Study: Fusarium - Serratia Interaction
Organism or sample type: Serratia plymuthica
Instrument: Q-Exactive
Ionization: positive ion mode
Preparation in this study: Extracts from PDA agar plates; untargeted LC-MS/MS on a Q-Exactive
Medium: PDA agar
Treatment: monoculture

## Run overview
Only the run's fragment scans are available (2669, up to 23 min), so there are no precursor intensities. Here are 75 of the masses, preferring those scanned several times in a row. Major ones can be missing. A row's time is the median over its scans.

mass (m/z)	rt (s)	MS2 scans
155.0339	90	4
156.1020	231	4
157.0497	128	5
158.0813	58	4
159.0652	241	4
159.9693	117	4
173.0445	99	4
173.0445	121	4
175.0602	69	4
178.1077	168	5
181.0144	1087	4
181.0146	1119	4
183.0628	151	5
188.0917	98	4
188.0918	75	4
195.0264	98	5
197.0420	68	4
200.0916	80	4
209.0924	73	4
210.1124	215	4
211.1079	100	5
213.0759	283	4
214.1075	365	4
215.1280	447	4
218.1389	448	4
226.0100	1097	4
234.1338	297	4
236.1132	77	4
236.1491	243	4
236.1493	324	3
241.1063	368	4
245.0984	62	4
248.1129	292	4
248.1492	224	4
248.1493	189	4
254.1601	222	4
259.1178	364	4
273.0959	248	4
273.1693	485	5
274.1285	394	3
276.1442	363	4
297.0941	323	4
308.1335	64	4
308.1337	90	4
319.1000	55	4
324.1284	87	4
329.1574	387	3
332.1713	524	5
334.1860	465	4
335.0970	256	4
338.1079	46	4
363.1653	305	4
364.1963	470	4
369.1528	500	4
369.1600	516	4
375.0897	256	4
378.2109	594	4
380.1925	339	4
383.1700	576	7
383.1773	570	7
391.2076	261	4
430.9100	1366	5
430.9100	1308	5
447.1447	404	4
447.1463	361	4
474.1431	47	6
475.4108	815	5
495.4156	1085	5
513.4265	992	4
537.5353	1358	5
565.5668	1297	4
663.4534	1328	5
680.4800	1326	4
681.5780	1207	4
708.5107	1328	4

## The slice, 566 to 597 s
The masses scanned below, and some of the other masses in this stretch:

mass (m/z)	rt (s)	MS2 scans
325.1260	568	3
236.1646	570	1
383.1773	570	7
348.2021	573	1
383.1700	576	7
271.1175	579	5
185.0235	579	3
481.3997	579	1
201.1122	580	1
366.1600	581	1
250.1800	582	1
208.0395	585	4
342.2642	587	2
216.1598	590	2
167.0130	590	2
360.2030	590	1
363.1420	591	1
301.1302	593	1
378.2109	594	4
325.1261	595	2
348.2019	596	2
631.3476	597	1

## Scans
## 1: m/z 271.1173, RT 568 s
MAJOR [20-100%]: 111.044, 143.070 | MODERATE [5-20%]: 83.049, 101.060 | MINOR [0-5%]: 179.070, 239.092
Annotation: Best ion formula, uncertain: C13H19O6+.
Annotated peaks: 239.092 C12H15O5+ (loss of CH4O); 143.070 C7H11O3+; 111.044 C6H7O2+; 101.060 C5H9O2+; 83.049 C5H7O+

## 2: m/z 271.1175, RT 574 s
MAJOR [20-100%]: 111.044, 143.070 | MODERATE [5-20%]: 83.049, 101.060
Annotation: Best ion formula, uncertain: C13H19O6+.
Annotated peaks: 143.070 C7H11O3+; 111.044 C6H7O2+; 101.060 C5H9O2+; 83.049 C5H7O+

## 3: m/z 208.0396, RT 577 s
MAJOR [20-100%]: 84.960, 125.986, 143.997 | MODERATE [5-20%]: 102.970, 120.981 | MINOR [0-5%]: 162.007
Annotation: Likely calcium adduct ion: CaC7H10N3O2+.

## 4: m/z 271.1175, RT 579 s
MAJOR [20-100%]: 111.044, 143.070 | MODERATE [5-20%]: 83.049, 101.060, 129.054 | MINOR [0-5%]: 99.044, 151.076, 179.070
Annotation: Best ion formula, uncertain: C13H19O6+.
Annotated peaks: 143.070 C7H11O3+; 129.054 C6H9O3+; 111.044 C6H7O2+; 101.060 C5H9O2+; 83.049 C5H7O+

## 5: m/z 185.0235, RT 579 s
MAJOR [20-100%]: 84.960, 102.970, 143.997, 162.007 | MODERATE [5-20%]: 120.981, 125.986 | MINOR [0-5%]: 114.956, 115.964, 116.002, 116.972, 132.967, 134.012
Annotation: Likely calcium adduct ion: CaC5H9N2O3+.

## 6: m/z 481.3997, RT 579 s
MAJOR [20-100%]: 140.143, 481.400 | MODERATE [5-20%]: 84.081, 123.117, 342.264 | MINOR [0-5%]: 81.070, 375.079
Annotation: Likely Bis(2,2,6,6-tetramethyl-4-piperidyl)sebacate, CC1(C)CC(OC(=O)CCCCCCCCC(=O)OC2CC(C)(C)NC(C)(C)C2)CC(C)(C)N1 (C28H52N2O4, [M+H]+). Likely class: Fatty Acyls.
Candidates for C28H52N2O4 [M+H]+, with the chance of each: 81% Bis(2,2,6,6-tetramethyl-4-piperidyl)sebacate, CC1(C)CC(OC(=O)CCCCCCCCC(=O)OC2CC(C)(C)NC(C)(C)C2)CC(C)(C)N1; 19% something else
Annotated peaks: 481.400 C28H53N2O4+ precursor; 342.264 C19H36NO4+ from *OC(=O)CCCCCCCCC(=O)OC1CC(C)(C)NC(C)(C)C1; 140.143 C9H18N+ from *C1CC(C)(C)NC(C)(C)C1; 123.117 C9H15+; 84.081 C5H10N+ tetrahydropyridinium (piperidine type); 81.070 C6H9+

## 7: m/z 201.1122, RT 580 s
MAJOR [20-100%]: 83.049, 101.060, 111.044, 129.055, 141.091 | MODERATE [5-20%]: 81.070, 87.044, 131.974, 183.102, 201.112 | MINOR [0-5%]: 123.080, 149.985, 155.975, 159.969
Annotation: Ion formula C10H17O4+; adduct and structure open.
Annotated peaks: 201.112 C10H17O4+ precursor; 183.102 C10H15O3+ (loss of H2O); 141.091 C8H13O2+ (loss of C2H4O2); 129.055 C6H9O3+ (loss of C4H8O); 111.044 C6H7O2+ (loss of C4H10O2); 101.060 C5H9O2+; 87.044 C4H7O2+; 83.049 C5H7O+; 81.070 C6H9+

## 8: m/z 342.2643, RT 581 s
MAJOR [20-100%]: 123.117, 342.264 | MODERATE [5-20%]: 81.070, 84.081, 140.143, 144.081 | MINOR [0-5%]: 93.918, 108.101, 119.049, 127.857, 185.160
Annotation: Ion formula C19H36NO4+; adduct and structure open. Likely class: Fatty Acyls.
Annotated peaks: 342.264 C19H36NO4+ precursor; 144.081 C10H10N+; 140.143 C9H18N+; 123.117 C9H15+; 119.049 C8H7O+; 84.081 C5H10N+; 81.070 C6H9+

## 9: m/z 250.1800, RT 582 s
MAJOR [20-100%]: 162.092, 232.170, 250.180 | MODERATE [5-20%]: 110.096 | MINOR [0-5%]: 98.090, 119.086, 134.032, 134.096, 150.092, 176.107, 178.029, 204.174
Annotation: Ion C15H24NO2+, likely [M+H]+ of C15H23NO2; structure open.
Annotated peaks: 250.180 C15H24NO2+ precursor; 232.170 C15H22NO+ (loss of H2O); 204.174 C14H22N+ (loss of CH2O2); 176.107 C11H14NO+ (loss of C4H10O); 162.092 C10H12NO+ (loss of C5H12O); 110.096 C7H12N+

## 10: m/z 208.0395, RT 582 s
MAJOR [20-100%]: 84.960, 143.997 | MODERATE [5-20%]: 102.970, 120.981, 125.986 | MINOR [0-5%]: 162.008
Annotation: Likely calcium adduct ion: CaC7H10N3O2+.

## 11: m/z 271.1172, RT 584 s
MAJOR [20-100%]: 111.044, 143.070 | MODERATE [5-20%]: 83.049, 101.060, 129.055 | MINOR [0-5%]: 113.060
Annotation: Best ion formula, uncertain: C13H19O6+.
Annotated peaks: 143.070 C7H11O3+; 129.055 C6H9O3+; 111.044 C6H7O2+; 101.060 C5H9O2+; 83.049 C5H7O+

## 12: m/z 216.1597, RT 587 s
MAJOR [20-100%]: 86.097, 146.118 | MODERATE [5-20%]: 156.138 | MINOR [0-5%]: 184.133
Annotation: Ion C11H22NO3+, likely [M+H]+ of C11H21NO3; structure open. Likely class: Carboxylic acids and derivatives.
Annotated peaks: 156.138 C9H18NO+ (loss of C2H4O2); 146.118 C7H16NO2+ (loss of C4H6O); 86.097 C5H12N+

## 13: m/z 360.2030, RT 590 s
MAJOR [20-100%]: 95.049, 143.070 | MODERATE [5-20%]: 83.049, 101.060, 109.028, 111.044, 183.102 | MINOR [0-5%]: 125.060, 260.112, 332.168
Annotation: Best ion formula, uncertain: C17H30NO7+. Another ion of the same compound would help confirm this.
Annotated peaks: 183.102 C10H15O3+; 143.070 C7H11O3+; 111.044 C6H7O2+; 109.028 C6H5O2+; 101.060 C5H9O2+; 95.049 C6H7O+; 83.049 C5H7O+

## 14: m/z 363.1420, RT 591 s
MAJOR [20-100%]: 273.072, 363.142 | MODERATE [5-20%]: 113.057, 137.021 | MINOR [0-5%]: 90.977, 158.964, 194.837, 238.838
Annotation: Best ion formula, uncertain: C17H24NaO7+.
Annotated peaks: 363.142 C17H24NaO7+ precursor; 273.072 C13H14NaO5+ (loss of C4H10O2); 137.021 C5H6NaO3+; 113.057 C4H10NaO2+

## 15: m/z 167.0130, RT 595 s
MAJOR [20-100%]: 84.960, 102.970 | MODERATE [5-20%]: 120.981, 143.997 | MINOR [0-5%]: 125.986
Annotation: Reads as inorganic or metal-containing ion.

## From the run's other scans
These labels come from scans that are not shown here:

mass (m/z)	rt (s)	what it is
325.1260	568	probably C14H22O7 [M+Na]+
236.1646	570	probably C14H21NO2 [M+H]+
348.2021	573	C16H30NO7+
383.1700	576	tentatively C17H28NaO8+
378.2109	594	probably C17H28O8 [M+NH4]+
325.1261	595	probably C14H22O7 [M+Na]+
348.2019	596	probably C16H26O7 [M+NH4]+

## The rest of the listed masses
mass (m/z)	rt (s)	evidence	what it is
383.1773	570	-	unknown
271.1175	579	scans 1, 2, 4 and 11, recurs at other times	tentatively C13H19O6+ (perhaps background, or a peak's tail)
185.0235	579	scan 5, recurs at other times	probably a calcium adduct ion (perhaps background, or a peak's tail)
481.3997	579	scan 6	likely Bis(2,2,6,6-tetramethyl-4-piperidyl)sebacate, C28H52N2O4 [M+H]+, usually a lab contaminant
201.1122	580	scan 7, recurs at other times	C10H17O4+ (perhaps background, or a peak's tail)
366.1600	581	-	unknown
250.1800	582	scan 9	probably C15H23NO2 [M+H]+
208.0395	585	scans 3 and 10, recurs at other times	probably a calcium adduct ion (perhaps background, or a peak's tail)
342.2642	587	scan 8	C19H36NO4+
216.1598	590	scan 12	probably C11H21NO3 [M+H]+
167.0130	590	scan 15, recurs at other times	probably an inorganic or metal-containing ion (perhaps background, or a peak's tail)
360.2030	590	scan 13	tentatively C17H30NO7+
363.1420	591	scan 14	tentatively C17H24NaO7+
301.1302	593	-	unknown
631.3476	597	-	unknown